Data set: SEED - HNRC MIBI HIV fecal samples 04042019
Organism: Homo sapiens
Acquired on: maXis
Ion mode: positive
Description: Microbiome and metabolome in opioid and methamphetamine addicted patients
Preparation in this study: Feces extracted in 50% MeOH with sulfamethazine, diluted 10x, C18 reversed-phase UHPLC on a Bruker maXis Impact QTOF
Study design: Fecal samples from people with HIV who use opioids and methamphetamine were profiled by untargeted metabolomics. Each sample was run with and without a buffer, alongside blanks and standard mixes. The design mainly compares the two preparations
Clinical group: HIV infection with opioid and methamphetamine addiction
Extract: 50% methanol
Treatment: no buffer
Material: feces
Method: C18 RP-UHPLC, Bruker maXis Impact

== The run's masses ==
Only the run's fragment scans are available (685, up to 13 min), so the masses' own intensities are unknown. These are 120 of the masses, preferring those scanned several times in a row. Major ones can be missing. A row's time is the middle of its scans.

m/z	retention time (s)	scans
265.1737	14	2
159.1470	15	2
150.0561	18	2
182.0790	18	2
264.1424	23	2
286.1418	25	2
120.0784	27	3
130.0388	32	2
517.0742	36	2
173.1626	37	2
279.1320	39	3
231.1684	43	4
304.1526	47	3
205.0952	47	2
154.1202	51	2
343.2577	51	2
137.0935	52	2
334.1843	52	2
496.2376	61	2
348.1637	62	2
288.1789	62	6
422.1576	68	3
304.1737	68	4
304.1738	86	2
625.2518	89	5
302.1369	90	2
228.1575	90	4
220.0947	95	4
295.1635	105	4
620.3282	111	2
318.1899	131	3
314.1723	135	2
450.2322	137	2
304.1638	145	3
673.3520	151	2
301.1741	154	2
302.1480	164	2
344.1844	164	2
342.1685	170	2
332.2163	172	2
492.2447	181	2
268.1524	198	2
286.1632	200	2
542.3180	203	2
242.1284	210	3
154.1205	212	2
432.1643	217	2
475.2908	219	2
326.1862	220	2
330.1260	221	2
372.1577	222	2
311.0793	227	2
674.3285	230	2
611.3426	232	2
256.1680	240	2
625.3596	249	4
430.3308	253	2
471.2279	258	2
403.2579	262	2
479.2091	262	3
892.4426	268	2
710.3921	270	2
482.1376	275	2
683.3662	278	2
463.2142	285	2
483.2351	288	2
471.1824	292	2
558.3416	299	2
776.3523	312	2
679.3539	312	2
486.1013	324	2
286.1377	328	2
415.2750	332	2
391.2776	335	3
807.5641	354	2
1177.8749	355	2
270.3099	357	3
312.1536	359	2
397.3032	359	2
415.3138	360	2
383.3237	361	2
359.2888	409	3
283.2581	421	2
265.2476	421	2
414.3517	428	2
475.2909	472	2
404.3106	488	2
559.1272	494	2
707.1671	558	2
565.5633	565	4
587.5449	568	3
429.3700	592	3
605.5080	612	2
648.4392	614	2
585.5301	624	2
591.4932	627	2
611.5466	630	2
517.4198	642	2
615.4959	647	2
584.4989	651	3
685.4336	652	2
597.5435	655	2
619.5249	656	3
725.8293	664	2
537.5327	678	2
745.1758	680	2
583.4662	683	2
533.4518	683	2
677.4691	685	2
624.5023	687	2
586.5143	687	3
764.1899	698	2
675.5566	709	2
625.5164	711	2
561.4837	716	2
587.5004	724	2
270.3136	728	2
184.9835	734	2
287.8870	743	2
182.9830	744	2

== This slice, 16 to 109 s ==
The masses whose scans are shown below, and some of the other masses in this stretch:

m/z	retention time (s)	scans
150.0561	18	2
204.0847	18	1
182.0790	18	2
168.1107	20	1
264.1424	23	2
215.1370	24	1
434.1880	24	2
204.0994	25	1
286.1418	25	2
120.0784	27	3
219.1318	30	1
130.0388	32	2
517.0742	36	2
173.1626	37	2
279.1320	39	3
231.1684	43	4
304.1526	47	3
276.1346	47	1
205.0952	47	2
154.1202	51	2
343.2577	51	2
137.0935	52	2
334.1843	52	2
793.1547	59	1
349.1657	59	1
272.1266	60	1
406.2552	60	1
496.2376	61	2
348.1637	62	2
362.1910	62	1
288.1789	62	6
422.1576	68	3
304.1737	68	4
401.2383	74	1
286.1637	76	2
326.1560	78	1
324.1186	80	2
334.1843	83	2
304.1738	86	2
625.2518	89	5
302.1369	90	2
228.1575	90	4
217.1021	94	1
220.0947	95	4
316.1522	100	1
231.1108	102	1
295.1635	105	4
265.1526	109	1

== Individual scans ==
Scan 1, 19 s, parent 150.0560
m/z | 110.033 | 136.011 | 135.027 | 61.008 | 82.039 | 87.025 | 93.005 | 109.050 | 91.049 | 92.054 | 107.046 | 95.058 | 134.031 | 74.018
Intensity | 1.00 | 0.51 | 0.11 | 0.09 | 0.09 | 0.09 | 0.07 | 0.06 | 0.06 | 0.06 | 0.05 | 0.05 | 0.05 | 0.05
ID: The ion is C5H12NO2S+. This scan alone may not settle the call. Some main peaks are unassigned, so the spectrum may be mixed.

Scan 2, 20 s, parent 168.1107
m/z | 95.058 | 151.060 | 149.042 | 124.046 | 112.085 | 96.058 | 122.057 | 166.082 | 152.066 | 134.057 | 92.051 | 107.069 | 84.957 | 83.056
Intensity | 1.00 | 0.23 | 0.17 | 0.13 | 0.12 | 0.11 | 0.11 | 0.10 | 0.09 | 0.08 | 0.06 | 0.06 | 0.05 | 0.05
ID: Likely formula C8H13N3O ([M+H]+, ion C8H14N3O+). This scan alone may not settle the call. Estimated probability 0.91.
Assigned peaks:
95.058: C5H7N2+ (C3H7NO lost)
112.085: C5H10N3+ (C3H4O lost)

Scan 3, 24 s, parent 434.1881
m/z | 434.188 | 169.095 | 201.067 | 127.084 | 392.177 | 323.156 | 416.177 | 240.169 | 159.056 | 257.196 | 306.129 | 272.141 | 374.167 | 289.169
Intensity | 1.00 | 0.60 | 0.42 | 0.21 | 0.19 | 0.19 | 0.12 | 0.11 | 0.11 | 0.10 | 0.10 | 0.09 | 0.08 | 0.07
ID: Likely formula C17H31N5O4S2 ([M+H]+, ion C17H32N5O4S2+). This scan alone may not settle the call. Estimated probability 0.81.
Assigned peaks:
169.095: C8H13N2O2+
240.169: C12H22N3O2+
257.196: C12H25N4O2+
272.141: C12H22N3O2S+
289.169: C12H25N4O2S+
306.129: C12H24N3O2S2+
323.156: C12H27N4O2S2+
374.167: C15H28N5O2S2+ (C2H4O2 lost)
392.177: C15H30N5O3S2+ (C2H2O lost)
416.177: C17H30N5O3S2+ (H2O lost)
434.188: C17H32N5O4S2+ (precursor)

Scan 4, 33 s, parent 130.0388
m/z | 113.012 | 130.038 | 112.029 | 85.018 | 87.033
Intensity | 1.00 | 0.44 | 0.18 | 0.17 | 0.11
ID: [M+H]+ of C4H4FN3O; best candidate, uncertain: 5-Fluorocytosine, Nc1[nH]c(=O)ncc1F. This scan alone may not settle the call. Estimated probability 0.67.
Assigned peaks:
85.018: C3H2FN2+ (CH3NO lost)
87.033: C3H4FN2+ (HNCO lost)
112.029: C4H3FN3+ (H2O lost)
113.012: C4H2FN2O+ (NH3 lost)
Possible structures for C4H4FN3O [M+H]+ (probability):
5-Fluorocytosine, Nc1[nH]c(=O)ncc1F, p=0.67
none of these, p=0.33

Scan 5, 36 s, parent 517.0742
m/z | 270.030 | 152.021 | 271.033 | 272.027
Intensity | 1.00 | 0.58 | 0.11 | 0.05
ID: Ion formula probably C16H20F2N6NaO6S2+. Estimated probability 0.90.

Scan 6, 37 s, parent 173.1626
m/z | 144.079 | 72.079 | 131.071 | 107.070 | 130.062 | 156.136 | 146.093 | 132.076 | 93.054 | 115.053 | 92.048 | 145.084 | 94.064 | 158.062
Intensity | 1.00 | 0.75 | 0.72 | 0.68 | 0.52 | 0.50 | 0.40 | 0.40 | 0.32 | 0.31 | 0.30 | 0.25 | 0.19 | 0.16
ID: Ion formula probably C9H21N2O+. This scan alone may not settle the call. Some main peaks are unassigned, so the spectrum may be mixed.

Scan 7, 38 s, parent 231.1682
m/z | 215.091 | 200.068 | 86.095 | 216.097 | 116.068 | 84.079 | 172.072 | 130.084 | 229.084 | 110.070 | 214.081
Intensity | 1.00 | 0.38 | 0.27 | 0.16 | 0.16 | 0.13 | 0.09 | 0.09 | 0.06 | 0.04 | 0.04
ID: The ion is C11H23N2O3+. This scan alone may not settle the call. Some main peaks are unassigned, so the spectrum may be mixed.

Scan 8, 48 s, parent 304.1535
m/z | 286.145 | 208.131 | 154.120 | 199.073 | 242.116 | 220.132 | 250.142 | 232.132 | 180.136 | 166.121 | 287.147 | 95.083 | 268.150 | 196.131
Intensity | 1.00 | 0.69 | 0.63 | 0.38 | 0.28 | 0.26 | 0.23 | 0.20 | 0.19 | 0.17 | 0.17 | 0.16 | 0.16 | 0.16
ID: Likely formula C17H21NO4 ([M+H]+, ion C17H22NO4+). Estimated probability 0.74.
Assigned peaks:
95.083: C7H11+
154.120: C9H16NO+
166.121: C10H16NO+
180.136: C11H18NO+
196.131: C11H18NO2+
199.073: C13H11O2+
208.131: C12H18NO2+ (C5H4O2 lost)
220.132: C13H18NO2+ (C4H4O2 lost)
232.132: C14H18NO2+ (C3H4O2 lost)
242.116: C15H16NO2+ (C2H6O2 lost)
250.142: C14H20NO3+ (C3H2O lost)
Possible structures for C17H21NO4 [M+H]+ (probability):
Hydromorphinol, CN1CCC23c4c5ccc(O)c4OC2C(O)CCC3(O)C1C5, p=0.32
nor-6-Oxycodol, COc1ccc2c3c1OC1C(O)CCC4(O)C(C2)NCCC314, p=0.16
COc1ccc2c3c1OC1CC(O)C=CC31C(O)N(C)CC2, p=0.05
11-Hydroxygalantamine, COc1ccc2c3c1OC1CC(O)C=CC31C(O)CN(C)C2, p=0.03
none of these, p=0.44

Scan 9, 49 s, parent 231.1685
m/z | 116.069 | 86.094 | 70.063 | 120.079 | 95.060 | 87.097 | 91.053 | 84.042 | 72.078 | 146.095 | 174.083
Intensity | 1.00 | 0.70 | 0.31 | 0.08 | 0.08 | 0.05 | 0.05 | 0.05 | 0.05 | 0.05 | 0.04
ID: [M+H]+ of C11H22N2O3; a weak lead is H-Ile-Val-OH, CCC(C)C(N)C(=O)NC(C(=O)O)C(C)C or something close to it. Estimated probability 0.57. Class: Carboxylic acids and derivatives.
Assigned peaks:
70.063: C4H8N+
84.042: C4H6NO+
86.094: C5H12N+
91.053: C7H7+
95.060: C5H7N2+
116.069: C5H10NO2+
120.079: C8H10N+
146.095: C10H12N+
Possible structures for C11H22N2O3 [M+H]+ (probability):
H-Ile-Val-OH, CCC(C)C(N)C(=O)NC(C(=O)O)C(C)C, p=0.11
Leucylvaline, CC(C)CC(N)C(=O)NC(C(=O)O)C(C)C, p=0.09
none of these, p=0.80

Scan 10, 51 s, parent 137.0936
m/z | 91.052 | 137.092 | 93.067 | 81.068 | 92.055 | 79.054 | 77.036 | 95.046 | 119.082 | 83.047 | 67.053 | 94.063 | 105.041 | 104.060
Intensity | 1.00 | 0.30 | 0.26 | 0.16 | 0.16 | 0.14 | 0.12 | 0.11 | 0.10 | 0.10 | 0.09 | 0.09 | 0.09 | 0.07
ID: Ion formula probably C9H13O+. Estimated probability 0.90.
Assigned peaks:
67.053: C5H7+ (C4H6O lost)
77.036: C6H5+ (C3H8O lost)
79.054: C6H7+ (C3H6O lost)
81.068: C6H9+ (C3H4O lost)
83.047: C5H7O+ (C4H6 lost)
91.052: C7H7+ (C2H6O lost)

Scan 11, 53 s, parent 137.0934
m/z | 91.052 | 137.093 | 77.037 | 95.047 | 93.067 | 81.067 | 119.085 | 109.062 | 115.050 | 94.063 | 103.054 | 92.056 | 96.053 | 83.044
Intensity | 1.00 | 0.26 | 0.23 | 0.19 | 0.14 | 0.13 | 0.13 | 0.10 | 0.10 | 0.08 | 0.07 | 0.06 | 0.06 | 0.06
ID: Ion formula probably C9H13O+. Estimated probability 0.90.
Assigned peaks:
77.037: C6H5+ (C3H8O lost)
91.052: C7H7+ (C2H6O lost)
93.067: C7H9+ (C2H4O lost)
95.047: C6H7O+ (C3H6 lost)
103.054: C8H7+
119.085: C9H11+ (H2O lost)
137.093: C9H13O+ (precursor)

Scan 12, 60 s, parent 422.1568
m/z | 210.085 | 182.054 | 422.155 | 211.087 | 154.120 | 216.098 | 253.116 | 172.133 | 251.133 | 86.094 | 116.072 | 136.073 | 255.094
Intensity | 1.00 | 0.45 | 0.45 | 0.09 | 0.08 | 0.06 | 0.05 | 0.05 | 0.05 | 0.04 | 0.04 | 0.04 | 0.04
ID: Likely formula C19H24ClN5O4 ([M+H]+, ion C19H25ClN5O4+). Estimated probability 0.83. Class: Diazinanes.
Assigned peaks:
86.094: C5H12N+
172.133: C9H18NO2+
210.085: C9H12N3O3+
422.155: C19H25ClN5O4+ (precursor)
Possible structures for C19H24ClN5O4 [M+H]+ (probability):
O=c1n(CCCN2CCN(c3ccc(O)c(Cl)c3)CC2)nc2n1C=CC(O)C2O, p=0.50
none of these, p=0.50

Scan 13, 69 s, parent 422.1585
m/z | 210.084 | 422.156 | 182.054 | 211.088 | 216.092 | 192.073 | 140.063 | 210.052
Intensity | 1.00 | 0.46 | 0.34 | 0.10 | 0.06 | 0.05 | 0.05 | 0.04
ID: Likely formula C19H24ClN5O4 ([M+H]+, ion C19H25ClN5O4+). Estimated probability 0.84. Class: Diazinanes.
Assigned peaks:
182.054: C7H8N3O3+
210.084: C9H12N3O3+
422.156: C19H25ClN5O4+ (precursor)
Possible structures for C19H24ClN5O4 [M+H]+ (probability):
O=c1n(CCCN2CCN(c3ccc(O)c(Cl)c3)CC2)nc2n1C=CC(O)C2O, p=0.50
none of these, p=0.50

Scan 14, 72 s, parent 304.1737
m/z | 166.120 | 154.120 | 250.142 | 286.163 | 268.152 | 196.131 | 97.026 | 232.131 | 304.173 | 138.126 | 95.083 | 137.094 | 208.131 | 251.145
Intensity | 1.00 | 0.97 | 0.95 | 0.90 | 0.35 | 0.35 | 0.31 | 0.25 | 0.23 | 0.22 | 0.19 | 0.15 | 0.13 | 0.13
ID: Likely formula C14H25NO6 ([M+H]+, ion C14H26NO6+). Estimated probability 0.98.
Assigned peaks:
95.083: C7H11+
97.026: C5H5O2+
137.094: C9H13O+
138.126: C9H16N+
154.120: C9H16NO+
166.120: C10H16NO+
196.131: C11H18NO2+
208.131: C12H18NO2+
232.131: C14H18NO2+
250.142: C14H20NO3+ (3 H2O lost)
268.152: C14H22NO4+ (2 H2O lost)
286.163: C14H24NO5+ (H2O lost)
304.173: C14H26NO6+ (precursor)
Possible structures for C14H25NO6 [M+H]+ (probability):
O=C(O)CC1(CNCC2(O)OCC(O)C2O)CCCCC1 (in silico), p=0.14
CC(C)CC1CC(=O)N(CC2(O)OCC(O)C(O)C2O)C1, p=0.03
none of these, p=0.83

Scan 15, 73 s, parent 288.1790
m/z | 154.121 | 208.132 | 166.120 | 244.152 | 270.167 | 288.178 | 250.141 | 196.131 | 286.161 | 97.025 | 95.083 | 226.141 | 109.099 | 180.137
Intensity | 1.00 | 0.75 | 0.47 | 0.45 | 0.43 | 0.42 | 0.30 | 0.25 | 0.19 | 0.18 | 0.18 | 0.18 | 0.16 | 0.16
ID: Likely formula C14H25NO5 ([M+H]+, ion C14H26NO5+). Estimated probability 0.95.
Assigned peaks:
109.099: C8H13+
154.121: C9H16NO+
166.120: C10H16NO+
180.137: C11H18NO+
196.131: C11H18NO2+ (C3H8O3 lost)
208.132: C12H18NO2+
226.141: C12H20NO3+ (C2H6O2 lost)
244.152: C12H22NO4+ (C2H4O lost)
270.167: C14H24NO4+ (H2O lost)
288.178: C14H26NO5+ (precursor)

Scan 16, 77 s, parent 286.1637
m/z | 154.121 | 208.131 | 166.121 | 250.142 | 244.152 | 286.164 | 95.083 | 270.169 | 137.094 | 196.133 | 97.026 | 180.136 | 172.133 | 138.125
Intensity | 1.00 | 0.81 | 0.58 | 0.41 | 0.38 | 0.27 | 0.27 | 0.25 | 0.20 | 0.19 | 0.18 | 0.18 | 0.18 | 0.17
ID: The ion is C14H24NO5+. This scan alone may not settle the call. Estimated probability 0.95.
Assigned peaks:
95.083: C7H11+
137.094: C9H13O+
138.125: C9H16N+
154.121: C9H16NO+
166.121: C10H16NO+
172.133: C9H18NO2+
180.136: C11H18NO+
196.133: C11H18NO2+ (C3H6O3 lost)
208.131: C12H18NO2+ (C2H6O3 lost)
244.152: C12H22NO4+ (C2H2O lost)
250.142: C14H20NO3+ (2 H2O lost)
286.164: C14H24NO5+ (precursor)

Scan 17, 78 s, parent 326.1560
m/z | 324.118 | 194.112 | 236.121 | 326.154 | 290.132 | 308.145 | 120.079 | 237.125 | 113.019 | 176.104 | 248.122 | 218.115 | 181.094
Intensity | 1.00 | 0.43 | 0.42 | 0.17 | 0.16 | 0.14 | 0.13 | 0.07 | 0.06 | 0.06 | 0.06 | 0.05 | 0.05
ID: Likely formula C14H25NO6 ([M+Na]+, ion C14H25NNaO6+). This scan alone may not settle the call. Estimated probability 0.74.
Assigned peaks:
113.019: C3H6NaO3+
194.112: C9H17NNaO2+
236.121: C11H19NNaO3+ (C3H6O3 lost)
248.122: C12H19NNaO3+ (C2H6O3 lost)
308.145: C14H23NNaO5+ (H2O lost)
326.154: C14H25NNaO6+ (precursor)
Possible structures for C14H25NO6 [M+Na]+ (probability):
CC(C)CC1CC(=O)N(CC2(O)OCC(O)C(O)C2O)C1, p=0.21
none of these, p=0.79

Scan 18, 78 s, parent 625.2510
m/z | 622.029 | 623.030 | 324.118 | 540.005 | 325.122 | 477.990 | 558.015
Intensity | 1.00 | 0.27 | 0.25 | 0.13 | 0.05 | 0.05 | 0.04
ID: Ion formula probably C36H37N2O8+. Some main peaks are unassigned, so the spectrum may be mixed.

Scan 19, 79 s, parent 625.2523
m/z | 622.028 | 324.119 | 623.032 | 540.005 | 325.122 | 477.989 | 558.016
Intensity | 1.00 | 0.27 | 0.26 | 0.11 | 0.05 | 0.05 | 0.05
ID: Ion formula probably C36H37N2O8+. Some main peaks are unassigned, so the spectrum may be mixed.

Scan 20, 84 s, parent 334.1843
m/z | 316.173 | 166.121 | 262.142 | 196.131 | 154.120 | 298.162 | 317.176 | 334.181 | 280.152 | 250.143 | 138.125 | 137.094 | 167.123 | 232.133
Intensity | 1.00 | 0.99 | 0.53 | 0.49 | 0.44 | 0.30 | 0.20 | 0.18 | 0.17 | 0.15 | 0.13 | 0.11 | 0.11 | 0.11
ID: Likely formula C15H27NO7 ([M+H]+, ion C15H28NO7+). Estimated probability 0.90.
Assigned peaks:
137.094: C9H13O+
138.125: C9H16N+
154.120: C9H16NO+
166.121: C10H16NO+
196.131: C11H18NO2+
232.133: C14H18NO2+
250.143: C14H20NO3+
262.142: C15H20NO3+
280.152: C15H22NO4+ (3 H2O lost)
298.162: C15H24NO5+ (2 H2O lost)
316.173: C15H26NO6+ (H2O lost)
334.181: C15H28NO7+ (precursor)

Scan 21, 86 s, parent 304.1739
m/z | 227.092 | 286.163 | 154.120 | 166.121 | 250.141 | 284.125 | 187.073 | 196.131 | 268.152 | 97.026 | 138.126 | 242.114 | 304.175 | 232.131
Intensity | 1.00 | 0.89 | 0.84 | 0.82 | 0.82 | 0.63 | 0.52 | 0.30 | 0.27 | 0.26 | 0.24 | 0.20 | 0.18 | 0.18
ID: Likely formula C14H25NO6 ([M+H]+, ion C14H26NO6+). Estimated probability 0.80.
Assigned peaks:
97.026: C5H5O2+
138.126: C9H16N+
154.120: C9H16NO+
166.121: C10H16NO+
187.073: C12H11O2+
196.131: C11H18NO2+
227.092: C11H15O5+
232.131: C14H18NO2+
250.141: C14H20NO3+ (3 H2O lost)
268.152: C14H22NO4+ (2 H2O lost)
286.163: C14H24NO5+ (H2O lost)
304.175: C14H26NO6+ (precursor)
Possible structures for C14H25NO6 [M+H]+ (probability):
CC(C)CC1CC(=O)N(CC2(O)OCC(O)C(O)C2O)C1, p=0.26
CC(C)CC1CCN(CC2(O)OCC(O)C(O)C2O)C1=O, p=0.08
CCCCC1CCN(CC2(O)OCC(O)C(O)C2O)C1=O, p=0.06
CC(C)CC1CC(=O)N(CC2(O)OC(CO)C(O)C2O)C1 (in silico), p=0.03
none of these, p=0.57

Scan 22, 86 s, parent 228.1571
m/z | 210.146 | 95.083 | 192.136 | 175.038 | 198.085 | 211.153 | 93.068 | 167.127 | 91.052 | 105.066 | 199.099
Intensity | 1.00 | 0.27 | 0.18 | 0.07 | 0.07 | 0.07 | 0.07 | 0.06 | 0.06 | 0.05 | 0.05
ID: Likely formula C12H21NO3 ([M+H]+, ion C12H22NO3+). Estimated probability 0.84.
Assigned peaks:
91.052: C7H7+
93.068: C7H9+
192.136: C12H18NO+ (2 H2O lost)
210.146: C12H20NO2+ (H2O lost)

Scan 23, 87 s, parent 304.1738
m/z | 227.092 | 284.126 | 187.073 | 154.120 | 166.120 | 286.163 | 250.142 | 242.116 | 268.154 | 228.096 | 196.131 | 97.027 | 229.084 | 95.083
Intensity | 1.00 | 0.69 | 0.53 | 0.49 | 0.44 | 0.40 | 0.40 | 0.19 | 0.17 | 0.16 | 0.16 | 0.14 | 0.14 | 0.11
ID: Likely formula C14H25NO6 ([M+H]+, ion C14H26NO6+). Estimated probability 0.80.
Assigned peaks:
95.083: C7H11+
97.027: C5H5O2+
154.120: C9H16NO+
166.120: C10H16NO+
187.073: C12H11O2+
196.131: C11H18NO2+
227.092: C11H15O5+
250.142: C14H20NO3+ (3 H2O lost)
268.154: C14H22NO4+ (2 H2O lost)
286.163: C14H24NO5+ (H2O lost)
Possible structures for C14H25NO6 [M+H]+ (probability):
CC(C)CC1CC(=O)N(CC2(O)OCC(O)C(O)C2O)C1, p=0.26
CC(C)CC1CCN(CC2(O)OCC(O)C(O)C2O)C1=O, p=0.08
CCCCC1CCN(CC2(O)OCC(O)C(O)C2O)C1=O, p=0.06
CC(C)CC1CC(=O)N(CC2(O)OC(CO)C(O)C2O)C1 (in silico), p=0.03
none of these, p=0.57

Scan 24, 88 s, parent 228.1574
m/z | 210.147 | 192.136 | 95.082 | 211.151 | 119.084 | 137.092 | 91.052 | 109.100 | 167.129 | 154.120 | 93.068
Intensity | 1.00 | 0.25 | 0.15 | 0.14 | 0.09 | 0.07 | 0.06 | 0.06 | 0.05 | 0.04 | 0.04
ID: Likely formula C12H21NO3 ([M+H]+, ion C12H22NO3+). Estimated probability 0.86.
Assigned peaks:
91.052: C7H7+
93.068: C7H9+
109.100: C8H13+
119.084: C9H11+
154.120: C9H16NO+ (C3H6O2 lost)
192.136: C12H18NO+ (2 H2O lost)
210.147: C12H20NO2+ (H2O lost)

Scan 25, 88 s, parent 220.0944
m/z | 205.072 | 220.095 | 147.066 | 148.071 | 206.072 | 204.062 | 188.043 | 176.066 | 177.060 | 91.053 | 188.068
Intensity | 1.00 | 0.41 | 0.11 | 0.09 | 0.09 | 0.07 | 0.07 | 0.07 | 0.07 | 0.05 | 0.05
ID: [M]+ of C12H14NO3, probably C[O+]=C1C2=CN(C)CCC2=CC2=C1OCO2. Estimated probability 0.80. Class: Dihydroisoquinolines.
Assigned peaks:
91.053: C7H7+
188.068: C11H10NO2+ (CH4O lost)
204.062: C11H10NO3+ (CH4 lost)
220.095: C12H14NO3+ (precursor)
Possible structures for C12H14NO3 [M]+ (probability):
C[O+]=C1C2=CN(C)CCC2=CC2=C1OCO2, p=0.80
none of these, p=0.20

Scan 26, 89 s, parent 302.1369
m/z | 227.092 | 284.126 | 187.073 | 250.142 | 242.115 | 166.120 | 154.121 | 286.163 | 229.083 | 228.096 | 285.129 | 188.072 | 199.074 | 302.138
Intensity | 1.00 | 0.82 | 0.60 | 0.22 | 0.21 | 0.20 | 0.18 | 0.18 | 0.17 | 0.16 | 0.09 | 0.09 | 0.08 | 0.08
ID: Likely formula C17H19NO4 ([M+H]+, ion C17H20NO4+). Estimated probability 0.82. Class: Phenanthrenes and derivatives.
Assigned peaks:
154.121: C9H16NO+
166.120: C10H16NO+
187.073: C12H11O2+
199.074: C13H11O2+
229.083: C14H13O3+ (C3H7NO lost)
242.115: C15H16NO2+ (C2H4O2 lost)
284.126: C17H18NO3+ (H2O lost)
302.138: C17H20NO4+ (precursor)

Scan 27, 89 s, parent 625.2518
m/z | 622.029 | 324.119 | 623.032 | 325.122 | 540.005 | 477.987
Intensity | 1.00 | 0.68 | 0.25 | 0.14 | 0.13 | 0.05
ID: Appears at about the same time as scan 26, and together they fit one molecule, C17H19NO4, as [M+H]+ there and [2M+Na]+ here. Going by this scan only: Ion formula probably C36H37N2O8+. Some main peaks are unassigned, so the spectrum may be mixed.

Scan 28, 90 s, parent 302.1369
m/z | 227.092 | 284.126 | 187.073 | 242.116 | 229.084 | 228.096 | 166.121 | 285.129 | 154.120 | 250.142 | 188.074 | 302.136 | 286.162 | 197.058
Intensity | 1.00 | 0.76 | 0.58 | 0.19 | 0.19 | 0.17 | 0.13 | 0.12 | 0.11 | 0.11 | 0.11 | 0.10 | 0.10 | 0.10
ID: Likely formula C17H19NO4 ([M+H]+, ion C17H20NO4+). Estimated probability 0.83.
Assigned peaks:
154.120: C9H16NO+
166.121: C10H16NO+
187.073: C12H11O2+
197.058: C13H9O2+
229.084: C14H13O3+ (C3H7NO lost)
242.116: C15H16NO2+ (C2H4O2 lost)
284.126: C17H18NO3+ (H2O lost)
302.136: C17H20NO4+ (precursor)

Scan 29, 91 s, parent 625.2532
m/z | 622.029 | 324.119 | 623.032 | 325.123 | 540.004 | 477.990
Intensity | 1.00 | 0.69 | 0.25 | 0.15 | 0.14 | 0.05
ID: Appears at about the same time as scan 26, and together they fit one molecule, C17H19NO4, as [M+H]+ there and [2M+Na]+ here. Going by this scan only: Ion formula probably C36H37N2O8+. Some main peaks are unassigned, so the spectrum may be mixed.

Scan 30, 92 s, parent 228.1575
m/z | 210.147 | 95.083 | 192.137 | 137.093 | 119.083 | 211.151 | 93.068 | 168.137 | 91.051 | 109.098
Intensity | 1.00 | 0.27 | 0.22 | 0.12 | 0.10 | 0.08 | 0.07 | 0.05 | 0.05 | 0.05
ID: Likely formula C12H21NO3 ([M+H]+, ion C12H22NO3+). This scan alone may not settle the call. Estimated probability 0.76.
Assigned peaks:
93.068: C7H9+
109.098: C8H13+
168.137: C10H18NO+ (C2H4O2 lost)
192.137: C12H18NO+ (2 H2O lost)
210.147: C12H20NO2+ (H2O lost)

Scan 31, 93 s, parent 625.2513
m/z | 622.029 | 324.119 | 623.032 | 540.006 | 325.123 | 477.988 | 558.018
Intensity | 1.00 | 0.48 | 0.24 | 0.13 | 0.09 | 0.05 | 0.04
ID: Comes out with scan 26, and together they fit one molecule, C17H19NO4, as [M+H]+ there and [2M+Na]+ here. From this scan alone: Ion formula probably C36H37N2O8+. Some main peaks are unassigned, so the spectrum may be mixed.

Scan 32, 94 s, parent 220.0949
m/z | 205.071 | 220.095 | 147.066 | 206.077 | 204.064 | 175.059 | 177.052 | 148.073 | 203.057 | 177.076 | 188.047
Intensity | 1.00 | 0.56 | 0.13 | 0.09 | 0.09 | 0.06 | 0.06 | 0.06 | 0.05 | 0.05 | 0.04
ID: Level 3: C12H14NO3 | [M]+ | Cotarninium or isomer | COc1c2c(cc3c1OCO3)CC[N+](C)=C2. Belongs to Organoheterocyclic compounds / Dihydroisoquinolines.
Assigned peaks:
148.073: C9H10NO+ (C3H4O2 lost)
177.052: C10H9O3+ (C2H5N lost)
204.064: C11H10NO3+ (CH4 lost)
220.095: C12H14NO3+ (precursor)

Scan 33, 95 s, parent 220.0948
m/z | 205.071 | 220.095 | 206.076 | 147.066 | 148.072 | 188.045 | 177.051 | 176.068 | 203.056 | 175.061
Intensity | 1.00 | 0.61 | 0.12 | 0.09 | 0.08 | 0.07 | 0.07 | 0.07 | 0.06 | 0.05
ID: C12H14NO3, [M]+: Cotarninium or an isomer (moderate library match). c12cc3c(c(OC)c1C=[N+](C)CC2)OCO3.
Assigned peaks:
176.068: C10H10NO2+ (C2H4O lost)
177.051: C10H9O3+ (C2H5N lost)
220.095: C12H14NO3+ (precursor)

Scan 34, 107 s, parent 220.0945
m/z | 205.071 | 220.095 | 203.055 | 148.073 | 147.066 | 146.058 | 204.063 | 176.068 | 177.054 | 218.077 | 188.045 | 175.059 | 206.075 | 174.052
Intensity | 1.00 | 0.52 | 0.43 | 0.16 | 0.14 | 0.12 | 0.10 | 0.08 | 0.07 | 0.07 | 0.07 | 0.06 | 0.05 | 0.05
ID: [M]+ of C12H14NO3, probably C[O+]=C1C2=CN(C)CCC2=CC2=C1OCO2. Estimated probability 0.81. Class: Dihydroisoquinolines.
Assigned peaks:
146.058: C9H8NO+ (C3H6O2 lost)
148.073: C9H10NO+ (C3H4O2 lost)
174.052: C10H8NO2+ (C2H6O lost)
176.068: C10H10NO2+ (C2H4O lost)
177.054: C10H9O3+ (C2H5N lost)
204.063: C11H10NO3+ (CH4 lost)
220.095: C12H14NO3+ (precursor)
Possible structures for C12H14NO3 [M]+ (probability):
C[O+]=C1C2=CN(C)CCC2=CC2=C1OCO2, p=0.81
none of these, p=0.19

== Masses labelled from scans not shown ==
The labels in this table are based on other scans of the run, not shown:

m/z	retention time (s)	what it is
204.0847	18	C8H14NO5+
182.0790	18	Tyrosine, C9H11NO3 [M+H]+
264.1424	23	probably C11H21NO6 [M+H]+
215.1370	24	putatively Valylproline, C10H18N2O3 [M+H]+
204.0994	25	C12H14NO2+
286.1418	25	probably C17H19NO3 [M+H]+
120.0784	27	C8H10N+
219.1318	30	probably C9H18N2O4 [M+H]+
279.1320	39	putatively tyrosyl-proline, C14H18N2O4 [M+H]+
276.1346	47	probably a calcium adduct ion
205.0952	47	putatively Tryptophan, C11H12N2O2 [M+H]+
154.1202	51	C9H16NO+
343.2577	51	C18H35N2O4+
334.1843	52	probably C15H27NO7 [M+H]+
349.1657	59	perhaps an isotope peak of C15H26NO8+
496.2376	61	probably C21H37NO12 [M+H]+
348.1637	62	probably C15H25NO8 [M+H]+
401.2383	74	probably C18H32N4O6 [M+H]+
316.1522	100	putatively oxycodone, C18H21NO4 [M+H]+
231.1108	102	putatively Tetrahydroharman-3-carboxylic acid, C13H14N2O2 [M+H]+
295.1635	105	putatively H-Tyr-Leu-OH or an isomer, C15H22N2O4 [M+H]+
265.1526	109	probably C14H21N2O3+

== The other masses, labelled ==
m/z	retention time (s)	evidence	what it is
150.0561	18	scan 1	probably C5H12NO2S+ (the spectrum may be mixed)
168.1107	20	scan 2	probably C8H13N3O [M+H]+
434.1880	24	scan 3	probably C17H31N5O4S2 [M+H]+
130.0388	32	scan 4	tentatively 5-Fluorocytosine, C4H4FN3O [M+H]+
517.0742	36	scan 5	tentatively C16H20F2N6NaO6S2+
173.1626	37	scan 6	tentatively C9H21N2O+ (the spectrum may be mixed)
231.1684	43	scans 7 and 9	tentatively H-Ile-Val-OH or an isomer, C11H22N2O3 [M+H]+
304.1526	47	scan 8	probably C17H21NO4 [M+H]+
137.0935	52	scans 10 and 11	tentatively C9H13O+
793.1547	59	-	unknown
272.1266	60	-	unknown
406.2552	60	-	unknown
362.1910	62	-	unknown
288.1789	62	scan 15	probably C14H25NO5 [M+H]+
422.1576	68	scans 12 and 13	probably C19H24ClN5O4 [M+H]+
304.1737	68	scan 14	probably C14H25NO6 [M+H]+
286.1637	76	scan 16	probably C14H24NO5+
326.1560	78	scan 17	probably C14H25NO6 [M+Na]+
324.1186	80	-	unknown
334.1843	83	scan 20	probably C15H27NO7 [M+H]+
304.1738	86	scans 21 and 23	probably C14H25NO6 [M+H]+
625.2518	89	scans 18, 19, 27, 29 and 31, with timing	tentatively C36H37N2O8+ (the spectrum may be mixed), though it may just be [2M+Na]+ of the molecule that gives 302.1369 (C17H19NO4)
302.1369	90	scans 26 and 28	probably C17H19NO4 [M+H]+
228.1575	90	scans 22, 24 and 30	probably C12H21NO3 [M+H]+
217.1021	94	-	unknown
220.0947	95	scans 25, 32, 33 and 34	likely C[O+]=C1C2=CN(C)CCC2=CC2=C1OCO2, C12H14NO3 [M]+